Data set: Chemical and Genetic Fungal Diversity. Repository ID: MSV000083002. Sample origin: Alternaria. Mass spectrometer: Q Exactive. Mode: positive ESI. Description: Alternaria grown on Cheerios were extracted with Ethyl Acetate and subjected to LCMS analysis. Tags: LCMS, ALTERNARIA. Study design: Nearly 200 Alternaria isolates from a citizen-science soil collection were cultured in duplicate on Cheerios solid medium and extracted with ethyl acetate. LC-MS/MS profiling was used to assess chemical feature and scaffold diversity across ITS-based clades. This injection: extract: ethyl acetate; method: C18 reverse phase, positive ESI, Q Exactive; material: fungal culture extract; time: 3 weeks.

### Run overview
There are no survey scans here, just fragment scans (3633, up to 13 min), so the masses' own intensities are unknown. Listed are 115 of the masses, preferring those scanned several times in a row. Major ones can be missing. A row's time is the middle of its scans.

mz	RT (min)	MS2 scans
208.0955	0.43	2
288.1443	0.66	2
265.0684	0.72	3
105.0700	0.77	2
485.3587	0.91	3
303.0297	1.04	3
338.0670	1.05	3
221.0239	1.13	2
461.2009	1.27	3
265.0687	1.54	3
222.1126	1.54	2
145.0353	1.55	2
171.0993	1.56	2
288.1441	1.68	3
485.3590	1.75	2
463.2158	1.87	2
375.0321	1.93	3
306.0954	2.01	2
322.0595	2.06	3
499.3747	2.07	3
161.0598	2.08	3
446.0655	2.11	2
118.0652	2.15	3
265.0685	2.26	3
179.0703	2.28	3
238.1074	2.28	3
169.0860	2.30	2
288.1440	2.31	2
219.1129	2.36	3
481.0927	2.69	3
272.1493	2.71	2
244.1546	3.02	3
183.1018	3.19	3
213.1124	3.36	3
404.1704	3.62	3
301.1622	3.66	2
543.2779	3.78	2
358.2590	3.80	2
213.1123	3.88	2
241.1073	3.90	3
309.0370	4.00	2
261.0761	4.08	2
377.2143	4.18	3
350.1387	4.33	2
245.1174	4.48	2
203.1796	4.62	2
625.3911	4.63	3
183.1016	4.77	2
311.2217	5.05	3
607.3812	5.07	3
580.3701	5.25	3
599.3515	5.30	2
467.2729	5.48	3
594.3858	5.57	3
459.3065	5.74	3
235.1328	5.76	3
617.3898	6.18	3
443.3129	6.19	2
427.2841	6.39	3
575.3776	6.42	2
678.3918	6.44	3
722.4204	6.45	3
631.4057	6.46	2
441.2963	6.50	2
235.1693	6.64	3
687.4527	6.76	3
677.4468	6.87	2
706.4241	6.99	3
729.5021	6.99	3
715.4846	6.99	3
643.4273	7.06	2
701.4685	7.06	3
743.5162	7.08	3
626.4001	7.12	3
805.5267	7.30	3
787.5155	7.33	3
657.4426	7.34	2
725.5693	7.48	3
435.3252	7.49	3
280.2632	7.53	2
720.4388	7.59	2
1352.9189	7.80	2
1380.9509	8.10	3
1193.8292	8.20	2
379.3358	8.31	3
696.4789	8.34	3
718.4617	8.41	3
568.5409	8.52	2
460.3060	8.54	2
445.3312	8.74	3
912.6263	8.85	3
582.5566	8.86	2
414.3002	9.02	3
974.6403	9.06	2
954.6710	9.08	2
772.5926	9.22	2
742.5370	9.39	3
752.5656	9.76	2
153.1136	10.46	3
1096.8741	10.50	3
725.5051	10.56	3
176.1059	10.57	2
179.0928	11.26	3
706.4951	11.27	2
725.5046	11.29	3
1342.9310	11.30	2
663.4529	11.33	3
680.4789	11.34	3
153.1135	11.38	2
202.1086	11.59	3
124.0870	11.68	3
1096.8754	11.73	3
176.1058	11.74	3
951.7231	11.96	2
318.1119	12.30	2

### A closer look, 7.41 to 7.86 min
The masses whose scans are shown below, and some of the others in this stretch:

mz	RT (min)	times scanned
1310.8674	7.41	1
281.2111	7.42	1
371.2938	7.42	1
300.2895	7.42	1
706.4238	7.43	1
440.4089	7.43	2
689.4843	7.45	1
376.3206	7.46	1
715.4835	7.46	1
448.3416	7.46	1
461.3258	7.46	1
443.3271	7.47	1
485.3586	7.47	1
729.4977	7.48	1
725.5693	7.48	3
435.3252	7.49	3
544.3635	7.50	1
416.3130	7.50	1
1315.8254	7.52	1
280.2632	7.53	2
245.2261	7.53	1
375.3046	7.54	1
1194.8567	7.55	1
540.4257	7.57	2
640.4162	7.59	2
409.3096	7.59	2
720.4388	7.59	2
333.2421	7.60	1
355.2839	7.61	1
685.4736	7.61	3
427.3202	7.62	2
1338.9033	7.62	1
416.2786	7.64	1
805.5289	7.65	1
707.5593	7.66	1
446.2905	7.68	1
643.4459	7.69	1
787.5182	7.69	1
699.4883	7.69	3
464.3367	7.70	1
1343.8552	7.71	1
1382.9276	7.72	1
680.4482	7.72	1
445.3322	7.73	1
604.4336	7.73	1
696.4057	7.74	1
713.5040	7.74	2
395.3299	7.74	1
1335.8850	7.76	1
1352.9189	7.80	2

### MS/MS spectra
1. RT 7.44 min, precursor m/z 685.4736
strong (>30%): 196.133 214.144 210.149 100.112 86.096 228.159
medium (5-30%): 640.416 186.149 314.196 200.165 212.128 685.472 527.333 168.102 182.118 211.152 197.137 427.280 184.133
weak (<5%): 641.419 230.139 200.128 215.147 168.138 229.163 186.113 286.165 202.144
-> Composition C35H65N4O9+; not identified further. Class: Peptidomimetics.
Assigned peaks: m/z 685.472 precursor; m/z 640.416 C33H58N3O9+; m/z 527.333 C27H47N2O8+; m/z 427.280 C22H39N2O6+; m/z 314.196 C16H28NO5+; m/z 230.139 C11H20NO4+; m/z 228.159 C12H22NO3+; m/z 214.144 C11H20NO3+; m/z 212.128 C11H18NO3+; m/z 210.149 C12H20NO2+; m/z 200.165 C11H22NO2+; m/z 200.128 C10H18NO3+; m/z 196.133 C11H18NO2+; m/z 186.149 C10H20NO2+; m/z 184.133 C10H18NO2+; m/z 182.118 C10H16NO2+; m/z 168.102 C9H14NO2+; m/z 100.112 C6H14N+; m/z 86.096 C5H12N+

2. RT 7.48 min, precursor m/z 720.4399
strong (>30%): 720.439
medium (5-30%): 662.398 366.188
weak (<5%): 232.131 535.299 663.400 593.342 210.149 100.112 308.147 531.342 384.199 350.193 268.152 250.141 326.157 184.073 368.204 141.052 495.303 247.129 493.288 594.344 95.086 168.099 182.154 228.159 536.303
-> C36H63N3NaO10+; most likely C36H63N3O10 as [M+Na]+. No structure assigned. Class: Peptidomimetics.
Assigned peaks: m/z 720.439 precursor; m/z 535.299 C26H44N2NaO8+; m/z 495.303 C24H44N2NaO7+; m/z 493.288 C24H42N2NaO7+; m/z 384.199 C17H31NNaO7+; m/z 308.147 C14H23NNaO5+; m/z 268.152 C12H23NNaO4+; m/z 250.141 C12H21NNaO3+; m/z 247.129 C10H19N2O5+; m/z 232.131 C12H19NNaO2+; m/z 228.159 C12H22NO3+; m/z 210.149 C12H20NO2+; m/z 182.154 C11H20NO+; m/z 168.099 C7H15NNaO2+; m/z 141.052 C5H10NaO3+; m/z 100.112 C6H14N+; m/z 95.086 C7H11+

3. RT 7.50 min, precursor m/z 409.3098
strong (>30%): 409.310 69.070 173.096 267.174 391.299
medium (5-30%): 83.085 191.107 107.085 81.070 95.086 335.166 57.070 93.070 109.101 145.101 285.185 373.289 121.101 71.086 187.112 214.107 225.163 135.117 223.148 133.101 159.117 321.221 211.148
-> Composition C28H41O2+; not identified further.
Assigned peaks: m/z 409.310 precursor; m/z 391.299 C28H39O+; m/z 373.289 C28H37+; m/z 321.221 C23H29O+; m/z 285.185 C19H25O2+; m/z 267.174 C19H23O+; m/z 225.163 C17H21+; m/z 223.148 C17H19+; m/z 211.148 C16H19+; m/z 191.107 C12H15O2+; m/z 187.112 C13H15O+; m/z 173.096 C12H13O+; m/z 159.117 C12H15+; m/z 145.101 C11H13+; m/z 135.117 C10H15+; m/z 133.101 C10H13+; m/z 121.101 C9H13+; m/z 109.101 C8H13+; m/z 107.085 C8H11+; m/z 95.086 C7H11+; m/z 93.070 C7H9+; m/z 83.085 C6H11+; m/z 81.070 C6H9+; m/z 71.086 C5H11+; m/z 69.070 C5H9+; m/z 57.070 C4H9+

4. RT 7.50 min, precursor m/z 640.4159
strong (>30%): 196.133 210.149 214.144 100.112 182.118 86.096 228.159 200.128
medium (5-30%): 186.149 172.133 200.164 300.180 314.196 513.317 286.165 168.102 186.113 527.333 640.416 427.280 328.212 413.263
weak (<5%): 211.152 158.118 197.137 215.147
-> Composition C33H58N3O9+; not identified further. Class: Peptidomimetics.
Assigned peaks: m/z 640.416 precursor; m/z 527.333 C27H47N2O8+; m/z 513.317 C26H45N2O8+; m/z 427.280 C22H39N2O6+; m/z 413.263 C21H37N2O6+; m/z 328.212 C17H30NO5+; m/z 314.196 C16H28NO5+; m/z 300.180 C15H26NO5+; m/z 286.165 C14H24NO5+; m/z 228.159 C12H22NO3+; m/z 214.144 C11H20NO3+; m/z 210.149 C12H20NO2+; m/z 200.164 C11H22NO2+; m/z 200.128 C10H18NO3+; m/z 196.133 C11H18NO2+; m/z 186.149 C10H20NO2+; m/z 186.113 C9H16NO3+; m/z 182.118 C10H16NO2+; m/z 172.133 C9H18NO2+; m/z 168.102 C9H14NO2+; m/z 158.118 C8H16NO2+; m/z 100.112 C6H14N+; m/z 86.096 C5H12N+

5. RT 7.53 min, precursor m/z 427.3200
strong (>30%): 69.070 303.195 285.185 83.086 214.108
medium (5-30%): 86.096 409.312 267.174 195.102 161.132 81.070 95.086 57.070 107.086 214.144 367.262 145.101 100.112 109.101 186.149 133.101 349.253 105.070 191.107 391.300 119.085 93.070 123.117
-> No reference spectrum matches. No confident formula. Losses from the precursor: 2 H2O to 391.300. Fragments with one fitting formula: 161.132 C12H17+, 145.101 C11H13+, 133.101 C10H13+, 123.117 C9H15+, 119.085 C9H11+, 109.101 C8H13+, 107.086 C8H11+, 105.070 C8H9+, 100.112 C6H14N+, 95.086 C7H11+, 93.070 C7H9+, 86.096 C5H12N+, 83.086 C6H11+, 81.070 C6H9+, 69.070 C5H9+, 57.070 C4H9+.

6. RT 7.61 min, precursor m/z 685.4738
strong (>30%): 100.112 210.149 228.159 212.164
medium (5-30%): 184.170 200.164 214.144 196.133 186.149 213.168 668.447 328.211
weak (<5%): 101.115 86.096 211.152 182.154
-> C35H65N4O9+; most likely C35H61N3O9 as [M+NH4]+. No structure assigned. Class: Peptidomimetics.
Candidates for C35H61N3O9 [M+NH4]+, with the chance of each: Enniatin A1, CCC(C)C1C(=O)OC(C(C)C)C(=O)N(C)C(C(C)CC)C(=O)OC(C(C)C)C(=O)N(C)C(C(C)C)C(=O)OC(C(C)C)C(=O)N1C 0.10; CCC(C)C1C(=O)OC(C(C)C)C(=O)N(C)C(CC(C)C)C(=O)OC(C(C)C)C(=O)N(C)C(C(C)C)C(=O)OC(C(C)C)C(=O)N1C 0.03; something else 0.87
Assigned peaks: m/z 668.447 C35H62N3O9+; m/z 328.211 C17H30NO5+; m/z 228.159 C12H22NO3+; m/z 214.144 C11H20NO3+; m/z 212.164 C12H22NO2+; m/z 210.149 C12H20NO2+; m/z 200.164 C11H22NO2+; m/z 196.133 C11H18NO2+; m/z 186.149 C10H20NO2+; m/z 184.170 C11H22NO+; m/z 100.112 C6H14N+; m/z 86.096 C5H12N+

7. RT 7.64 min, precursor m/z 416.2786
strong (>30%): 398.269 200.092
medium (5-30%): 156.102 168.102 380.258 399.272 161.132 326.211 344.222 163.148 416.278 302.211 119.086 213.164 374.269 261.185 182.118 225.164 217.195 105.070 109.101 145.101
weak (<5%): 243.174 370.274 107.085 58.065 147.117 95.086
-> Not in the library, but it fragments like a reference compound (CCC(C)c1c(O)c(C(=O)C2C3C(C)CC(C)CC3C=CC2C2(C)OC2C)c(O)n1C) offset by -14.0157 = -CH2. That gives C25H37NO4 ([M+H]+). Suggests one CH2 fewer (demethylated form or lower homolog).
Assigned peaks: m/z 416.278 precursor; m/z 398.269 C25H36NO3+; m/z 380.258 C25H34NO2+; m/z 374.269 C23H36NO3+; m/z 370.274 C24H36NO2+; m/z 344.222 C21H30NO3+; m/z 326.211 C21H28NO2+; m/z 302.211 C19H28NO2+; m/z 261.185 C17H25O2+; m/z 243.174 C17H23O+; m/z 225.164 C17H21+; m/z 217.195 C16H25+; m/z 213.164 C16H21+; m/z 200.092 C9H14NO4+; m/z 182.118 C10H16NO2+; m/z 168.102 C9H14NO2+; m/z 163.148 C12H19+; m/z 161.132 C12H17+; m/z 156.102 C8H14NO2+; m/z 147.117 C11H15+; m/z 145.101 C11H13+; m/z 119.086 C9H11+; m/z 109.101 C8H13+; m/z 107.085 C8H11+; m/z 105.070 C8H9+; m/z 95.086 C7H11+

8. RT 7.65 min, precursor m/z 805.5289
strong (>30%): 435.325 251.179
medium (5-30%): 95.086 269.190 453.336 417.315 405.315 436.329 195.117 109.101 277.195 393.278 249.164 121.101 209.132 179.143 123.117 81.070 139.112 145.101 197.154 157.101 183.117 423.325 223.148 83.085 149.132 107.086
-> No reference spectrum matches. No confident formula. Fragments with one fitting formula: 157.101 C12H13+, 149.132 C11H17+, 145.101 C11H13+, 139.112 C9H15O+, 123.117 C9H15+, 121.101 C9H13+, 109.101 C8H13+, 107.086 C8H11+, 95.086 C7H11+, 83.085 C6H11+, 81.070 C6H9+.

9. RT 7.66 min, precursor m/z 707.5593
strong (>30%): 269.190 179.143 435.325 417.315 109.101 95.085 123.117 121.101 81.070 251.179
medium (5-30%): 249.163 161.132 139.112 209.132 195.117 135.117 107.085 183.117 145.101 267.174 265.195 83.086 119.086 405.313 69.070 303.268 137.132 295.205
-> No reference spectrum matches. Tentative formulas, best first: C46H75O5+, score 0.62. Top candidate: [M+H]+ of C46H74O5. If C46H75O5+: peaks explained: 435.325 C30H43O2+, 417.315 C30H41O+, 303.268 C21H35O+, 295.205 C21H27O+, 269.190 C19H25O+, 267.174 C19H23O+, 265.195 C20H25+, 251.179 C19H23+, 249.163 C19H21+, 209.132 C16H17+, 195.117 C15H15+, 183.117 C14H15+, 179.143 C12H19O+, 161.132 C12H17+, 145.101 C11H13+, 139.112 C9H15O+, 137.132 C10H17+, 135.117 C10H15+, 123.117 C9H15+, 121.101 C9H13+, 119.086 C9H11+, 109.101 C8H13+, 107.085 C8H11+, 95.085 C7H11+, 83.086 C6H11+, 81.070 C6H9+, 69.070 C5H9+.

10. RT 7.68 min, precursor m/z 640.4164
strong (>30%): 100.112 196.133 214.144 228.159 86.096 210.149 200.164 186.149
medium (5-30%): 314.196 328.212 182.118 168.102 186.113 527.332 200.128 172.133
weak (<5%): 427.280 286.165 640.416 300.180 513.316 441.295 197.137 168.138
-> Likely Enniatin B, CC(C)C1OC(=O)C(C(C)C)N(C)C(=O)C(C(C)C)OC(=O)C(C(C)C)N(C)C(=O)C(C(C)C)OC(=O)C(C(C)C)N(C)C1=O (C33H57N3O9, [M+H]+). Class: Peptidomimetics.
Candidates for C33H57N3O9 [M+H]+, with the chance of each: Enniatin B, CC(C)C1OC(=O)C(C(C)C)N(C)C(=O)C(C(C)C)OC(=O)C(C(C)C)N(C)C(=O)C(C(C)C)OC(=O)C(C(C)C)N(C)C1=O 0.80; something else 0.20
Assigned peaks: m/z 640.416 precursor; m/z 527.332 C27H47N2O8+; m/z 427.280 C22H39N2O6+; m/z 328.212 C17H30NO5+; m/z 314.196 C16H28NO5+; m/z 300.180 C15H26NO5+; m/z 286.165 C14H24NO5+; m/z 228.159 C12H22NO3+; m/z 214.144 C11H20NO3+; m/z 210.149 C12H20NO2+; m/z 200.164 C11H22NO2+; m/z 200.128 C10H18NO3+; m/z 196.133 C11H18NO2+; m/z 186.149 C10H20NO2+; m/z 186.113 C9H16NO3+; m/z 182.118 C10H16NO2+; m/z 172.133 C9H18NO2+; m/z 168.102 C9H14NO2+; m/z 100.112 C6H14N+; m/z 86.096 C5H12N+

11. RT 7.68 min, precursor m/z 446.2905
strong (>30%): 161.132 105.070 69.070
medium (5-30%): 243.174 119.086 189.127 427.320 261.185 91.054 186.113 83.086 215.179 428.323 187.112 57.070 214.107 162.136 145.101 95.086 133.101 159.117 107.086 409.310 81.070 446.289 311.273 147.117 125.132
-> Composition C26H40NO5+; not identified further.
Assigned peaks: m/z 446.289 precursor; m/z 311.273 C23H35+; m/z 261.185 C17H25O2+; m/z 243.174 C17H23O+; m/z 215.179 C16H23+; m/z 214.107 C10H16NO4+; m/z 189.127 C13H17O+; m/z 187.112 C13H15O+; m/z 186.113 C9H16NO3+; m/z 161.132 C12H17+; m/z 159.117 C12H15+; m/z 147.117 C11H15+; m/z 145.101 C11H13+; m/z 133.101 C10H13+; m/z 125.132 C9H17+; m/z 119.086 C9H11+; m/z 107.086 C8H11+; m/z 105.070 C8H9+; m/z 95.086 C7H11+; m/z 91.054 C7H7+; m/z 83.086 C6H11+; m/z 81.070 C6H9+; m/z 69.070 C5H9+; m/z 57.070 C4H9+

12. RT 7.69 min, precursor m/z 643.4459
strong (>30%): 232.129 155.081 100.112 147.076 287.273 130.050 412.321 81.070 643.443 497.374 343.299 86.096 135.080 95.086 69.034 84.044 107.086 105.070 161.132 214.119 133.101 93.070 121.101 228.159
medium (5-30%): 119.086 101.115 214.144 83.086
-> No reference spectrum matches. No confident formula. Fragments with one fitting formula: 161.132 C12H17+, 155.081 C7H11N2O2+, 147.076 C5H11N2O3+, 135.080 C9H11O+, 133.101 C10H13+, 130.050 C5H8NO3+, 121.101 C9H13+, 119.086 C9H11+, 107.086 C8H11+, 105.070 C8H9+, 100.112 C6H14N+, 95.086 C7H11+, 93.070 C7H9+, 86.096 C5H12N+, 84.044 C4H6NO+, 83.086 C6H11+, 81.070 C6H9+, 69.034 C4H5O+.

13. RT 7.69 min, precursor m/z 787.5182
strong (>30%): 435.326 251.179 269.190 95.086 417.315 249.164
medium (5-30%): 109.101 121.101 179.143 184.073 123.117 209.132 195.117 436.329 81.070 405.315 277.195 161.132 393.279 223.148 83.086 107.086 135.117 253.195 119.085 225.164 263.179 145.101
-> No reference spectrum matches. No confident formula. Fragments with one fitting formula: 161.132 C12H17+, 145.101 C11H13+, 135.117 C10H15+, 123.117 C9H15+, 121.101 C9H13+, 119.085 C9H11+, 109.101 C8H13+, 107.086 C8H11+, 95.086 C7H11+, 83.086 C6H11+, 81.070 C6H9+.

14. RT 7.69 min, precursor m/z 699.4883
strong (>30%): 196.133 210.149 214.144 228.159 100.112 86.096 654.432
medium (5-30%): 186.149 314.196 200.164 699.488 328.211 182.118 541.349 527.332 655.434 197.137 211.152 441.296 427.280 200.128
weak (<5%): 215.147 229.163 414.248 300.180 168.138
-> Best ion formula, uncertain: C36H67N4O9+.
Assigned peaks: m/z 699.488 precursor; m/z 654.432 C34H60N3O9+; m/z 541.349 C28H49N2O8+; m/z 527.332 C27H47N2O8+; m/z 441.296 C23H41N2O6+; m/z 427.280 C22H39N2O6+; m/z 328.211 C17H30NO5+; m/z 314.196 C16H28NO5+; m/z 228.159 C12H22NO3+; m/z 214.144 C11H20NO3+; m/z 210.149 C12H20NO2+; m/z 200.164 C11H22NO2+; m/z 200.128 C10H18NO3+; m/z 196.133 C11H18NO2+; m/z 186.149 C10H20NO2+; m/z 182.118 C10H16NO2+; m/z 100.112 C6H14N+; m/z 86.096 C5H12N+

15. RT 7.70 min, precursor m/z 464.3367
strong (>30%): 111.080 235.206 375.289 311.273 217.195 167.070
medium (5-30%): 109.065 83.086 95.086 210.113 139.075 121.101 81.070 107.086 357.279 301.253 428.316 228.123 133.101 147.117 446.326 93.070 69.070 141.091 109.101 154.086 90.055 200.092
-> Composition C27H46NO5+; not identified further.
Assigned peaks: m/z 446.326 C27H44NO4+; m/z 428.316 C27H42NO3+; m/z 375.289 C24H39O3+; m/z 357.279 C24H37O2+; m/z 311.273 C23H35+; m/z 301.253 C21H33O+; m/z 235.206 C16H27O+; m/z 228.123 C11H18NO4+; m/z 217.195 C16H25+; m/z 210.113 C11H16NO3+; m/z 200.092 C9H14NO4+; m/z 167.070 C9H11O3+; m/z 154.086 C8H12NO2+; m/z 147.117 C11H15+; m/z 141.091 C8H13O2+; m/z 139.075 C8H11O2+; m/z 133.101 C10H13+; m/z 121.101 C9H13+; m/z 111.080 C7H11O+; m/z 109.101 C8H13+; m/z 109.065 C7H9O+; m/z 107.086 C8H11+; m/z 95.086 C7H11+; m/z 93.070 C7H9+; m/z 90.055 C3H8NO2+; m/z 83.086 C6H11+; m/z 81.070 C6H9+; m/z 69.070 C5H9+

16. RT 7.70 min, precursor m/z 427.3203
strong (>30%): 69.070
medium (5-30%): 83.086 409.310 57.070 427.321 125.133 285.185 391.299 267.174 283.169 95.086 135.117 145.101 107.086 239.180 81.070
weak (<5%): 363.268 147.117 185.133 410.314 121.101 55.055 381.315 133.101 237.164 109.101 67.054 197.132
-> Composition C28H43O3+; not identified further. Class: Steroids and steroid derivatives.
Assigned peaks: m/z 427.321 precursor; m/z 409.310 C28H41O2+; m/z 391.299 C28H39O+; m/z 363.268 C26H35O+; m/z 285.185 C19H25O2+; m/z 283.169 C19H23O2+; m/z 267.174 C19H23O+; m/z 239.180 C18H23+; m/z 185.133 C14H17+; m/z 147.117 C11H15+; m/z 145.101 C11H13+; m/z 135.117 C10H15+; m/z 125.133 C9H17+; m/z 121.101 C9H13+; m/z 107.086 C8H11+; m/z 95.086 C7H11+; m/z 83.086 C6H11+; m/z 81.070 C6H9+; m/z 69.070 C5H9+; m/z 57.070 C4H9+

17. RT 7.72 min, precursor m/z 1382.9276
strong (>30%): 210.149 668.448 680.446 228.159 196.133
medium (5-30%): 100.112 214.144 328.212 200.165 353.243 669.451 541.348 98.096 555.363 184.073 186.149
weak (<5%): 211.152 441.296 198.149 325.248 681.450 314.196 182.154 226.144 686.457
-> Best ion formula, uncertain: C68H136NO26+. Another ion of the same compound would help confirm this.
Assigned peaks: m/z 328.212 C17H30NO5+; m/z 228.159 C12H22NO3+; m/z 214.144 C11H20NO3+; m/z 210.149 C12H20NO2+; m/z 200.165 C11H22NO2+; m/z 198.149 C11H20NO2+; m/z 196.133 C11H18NO2+; m/z 186.149 C10H20NO2+; m/z 100.112 C6H14N+; m/z 98.096 C6H12N+

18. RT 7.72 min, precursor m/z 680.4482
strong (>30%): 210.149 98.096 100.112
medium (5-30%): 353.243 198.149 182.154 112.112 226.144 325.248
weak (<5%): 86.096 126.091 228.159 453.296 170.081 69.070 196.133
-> Level 3: related to the [M+H]+ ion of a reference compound, CCC(C)C1C(=O)OC(C(C)C)C(=O)N(C)C(C(C)C)C(=O)OC(C(C)C)C(=O)N(C)C(C(C)C)C(=O)OC(CC(C)C)C(=O)N1C, with +C (+12.0000 Da). Likely C36H61N3O9, observed as [M+H]+. The scaffold is a hypothesis.
Assigned peaks: m/z 453.296 C24H41N2O6+; m/z 353.243 C19H33N2O4+; m/z 228.159 C12H22NO3+; m/z 226.144 C12H20NO3+; m/z 210.149 C12H20NO2+; m/z 198.149 C11H20NO2+; m/z 196.133 C11H18NO2+; m/z 182.154 C11H20NO+; m/z 126.091 C7H12NO+; m/z 112.112 C7H14N+; m/z 100.112 C6H14N+; m/z 98.096 C6H12N+; m/z 86.096 C5H12N+; m/z 69.070 C5H9+

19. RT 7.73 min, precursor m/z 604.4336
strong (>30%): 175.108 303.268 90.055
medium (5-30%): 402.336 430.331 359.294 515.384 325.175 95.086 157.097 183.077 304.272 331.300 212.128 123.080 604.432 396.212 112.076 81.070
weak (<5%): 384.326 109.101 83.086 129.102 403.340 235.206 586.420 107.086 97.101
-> C34H58N3O6+; most likely C34H57N3O6 as [M+H]+. No structure assigned. Class: Peptidomimetics.
Assigned peaks: m/z 604.432 precursor; m/z 515.384 C31H51N2O4+; m/z 430.331 C27H44NO3+; m/z 402.336 C26H44NO2+; m/z 396.212 C19H30N3O6+; m/z 384.326 C26H42NO+; m/z 359.294 C24H39O2+; m/z 331.300 C23H39O+; m/z 325.175 C16H25N2O5+; m/z 303.268 C21H35O+; m/z 235.206 C16H27O+; m/z 212.128 C11H18NO3+; m/z 183.077 C8H11N2O3+; m/z 175.108 C7H15N2O3+; m/z 157.097 C7H13N2O2+; m/z 129.102 C6H13N2O+; m/z 123.080 C8H11O+; m/z 112.076 C6H10NO+; m/z 109.101 C8H13+; m/z 95.086 C7H11+; m/z 90.055 C3H8NO2+; m/z 83.086 C6H11+; m/z 81.070 C6H9+

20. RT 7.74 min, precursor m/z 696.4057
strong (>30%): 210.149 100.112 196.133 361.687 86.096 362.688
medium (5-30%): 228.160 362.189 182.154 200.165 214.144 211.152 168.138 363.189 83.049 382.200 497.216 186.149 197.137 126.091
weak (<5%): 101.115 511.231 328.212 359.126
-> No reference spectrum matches. Tentative formulas, best first: C35H58N3O11+, score 0.09. Fragments with one fitting formula: 168.138 C10H18NO+, 126.091 C7H12NO+, 100.112 C6H14N+, 86.096 C5H12N+, 83.049 C5H7O+.

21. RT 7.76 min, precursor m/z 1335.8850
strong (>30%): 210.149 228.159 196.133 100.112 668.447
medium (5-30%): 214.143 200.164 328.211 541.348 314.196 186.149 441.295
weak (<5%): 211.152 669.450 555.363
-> Tentatively CCC(C)C1C(=O)OC(C(C)C)C(=O)N(C)C(CC(C)C)C(=O)OC(C(C)C)C(=O)N(C)C(C(C)C)C(=O)OC(C(C)C)C(=O)N1C or a related isomer (C35H61N3O9, [2M+H]+). Class: Peptidomimetics. Another ion of the same compound would help confirm this.
Assigned peaks: m/z 441.295 C23H41N2O6+; m/z 328.211 C17H30NO5+; m/z 314.196 C16H28NO5+; m/z 228.159 C12H22NO3+; m/z 214.143 C11H20NO3+; m/z 210.149 C12H20NO2+; m/z 200.164 C11H22NO2+; m/z 196.133 C11H18NO2+; m/z 186.149 C10H20NO2+; m/z 100.112 C6H14N+

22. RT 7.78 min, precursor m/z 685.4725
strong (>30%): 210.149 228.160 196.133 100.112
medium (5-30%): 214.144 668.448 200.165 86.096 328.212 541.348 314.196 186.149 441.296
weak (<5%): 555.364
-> C35H65N4O9+; most likely C35H61N3O9 as [M+NH4]+. No structure assigned. Class: Peptidomimetics.
Candidates for C35H61N3O9 [M+NH4]+, with the chance of each: Enniatin A1, CCC(C)C1C(=O)OC(C(C)C)C(=O)N(C)C(C(C)CC)C(=O)OC(C(C)C)C(=O)N(C)C(C(C)C)C(=O)OC(C(C)C)C(=O)N1C 0.10; CCC(C)C1C(=O)OC(C(C)C)C(=O)N(C)C(CC(C)C)C(=O)OC(C(C)C)C(=O)N(C)C(C(C)C)C(=O)OC(C(C)C)C(=O)N1C 0.03; something else 0.87
Assigned peaks: m/z 668.448 C35H62N3O9+; m/z 541.348 C28H49N2O8+; m/z 441.296 C23H41N2O6+; m/z 328.212 C17H30NO5+; m/z 314.196 C16H28NO5+; m/z 228.160 C12H22NO3+; m/z 214.144 C11H20NO3+; m/z 210.149 C12H20NO2+; m/z 200.165 C11H22NO2+; m/z 196.133 C11H18NO2+; m/z 186.149 C10H20NO2+; m/z 100.112 C6H14N+; m/z 86.096 C5H12N+

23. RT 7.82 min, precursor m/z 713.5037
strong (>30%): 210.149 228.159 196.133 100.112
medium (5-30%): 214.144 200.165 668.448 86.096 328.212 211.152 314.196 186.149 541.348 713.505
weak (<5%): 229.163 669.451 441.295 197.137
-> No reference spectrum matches. No confident formula. Losses from the precursor: C2H7N to 668.448. Fragments with one fitting formula: 100.112 C6H14N+, 86.096 C5H12N+.

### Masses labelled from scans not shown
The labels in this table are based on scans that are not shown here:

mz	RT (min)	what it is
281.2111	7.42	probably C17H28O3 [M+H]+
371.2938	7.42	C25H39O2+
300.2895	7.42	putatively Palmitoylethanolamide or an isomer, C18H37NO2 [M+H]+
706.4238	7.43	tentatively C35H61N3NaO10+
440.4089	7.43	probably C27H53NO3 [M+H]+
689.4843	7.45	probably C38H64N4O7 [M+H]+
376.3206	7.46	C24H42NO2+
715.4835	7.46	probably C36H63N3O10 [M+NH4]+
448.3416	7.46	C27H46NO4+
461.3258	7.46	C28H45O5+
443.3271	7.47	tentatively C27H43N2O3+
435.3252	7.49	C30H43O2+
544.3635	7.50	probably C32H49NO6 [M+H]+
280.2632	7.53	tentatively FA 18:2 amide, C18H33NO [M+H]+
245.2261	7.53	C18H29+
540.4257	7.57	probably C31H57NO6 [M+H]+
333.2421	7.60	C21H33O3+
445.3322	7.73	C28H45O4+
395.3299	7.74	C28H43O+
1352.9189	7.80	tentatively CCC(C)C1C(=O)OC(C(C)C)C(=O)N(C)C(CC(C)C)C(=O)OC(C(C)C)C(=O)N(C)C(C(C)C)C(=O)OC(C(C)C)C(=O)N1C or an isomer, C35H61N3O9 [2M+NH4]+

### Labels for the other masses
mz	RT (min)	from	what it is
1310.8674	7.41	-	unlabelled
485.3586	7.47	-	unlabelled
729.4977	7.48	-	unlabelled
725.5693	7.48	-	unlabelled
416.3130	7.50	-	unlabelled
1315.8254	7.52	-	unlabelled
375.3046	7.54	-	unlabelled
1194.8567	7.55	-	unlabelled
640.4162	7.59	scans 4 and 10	likely Enniatin B, C33H57N3O9 [M+H]+
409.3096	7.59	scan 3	C28H41O2+
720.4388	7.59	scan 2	probably C36H63N3O10 [M+Na]+
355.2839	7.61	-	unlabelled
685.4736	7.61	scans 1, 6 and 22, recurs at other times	probably C35H61N3O9 [M+NH4]+ (perhaps background, or a peak's tail)
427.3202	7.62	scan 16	C28H43O3+
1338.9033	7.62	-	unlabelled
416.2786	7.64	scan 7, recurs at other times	probably C25H37NO4 [M+H]+ (perhaps background, or a peak's tail)
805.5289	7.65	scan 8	unlabelled
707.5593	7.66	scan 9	unlabelled
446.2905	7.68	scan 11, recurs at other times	C26H40NO5+ (perhaps background, or a peak's tail)
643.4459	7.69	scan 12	unlabelled
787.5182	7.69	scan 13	unlabelled
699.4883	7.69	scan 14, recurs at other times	tentatively C36H67N4O9+ (perhaps background, or a peak's tail)
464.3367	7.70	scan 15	C27H46NO5+
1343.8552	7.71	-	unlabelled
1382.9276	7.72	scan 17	tentatively C68H136NO26+
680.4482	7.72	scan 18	probably C36H61N3O9 [M+H]+
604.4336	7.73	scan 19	probably C34H57N3O6 [M+H]+
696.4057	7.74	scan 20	unlabelled
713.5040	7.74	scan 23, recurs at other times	unlabelled (perhaps background, or a peak's tail)
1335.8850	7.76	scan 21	tentatively CCC(C)C1C(=O)OC(C(C)C)C(=O)N(C)C(CC(C)C)C(=O)OC(C(C)C)C(=O)N(C)C(C(C)C)C(=O)OC(C(C)C)C(=O)N1C or an isomer, C35H61N3O9 [2M+H]+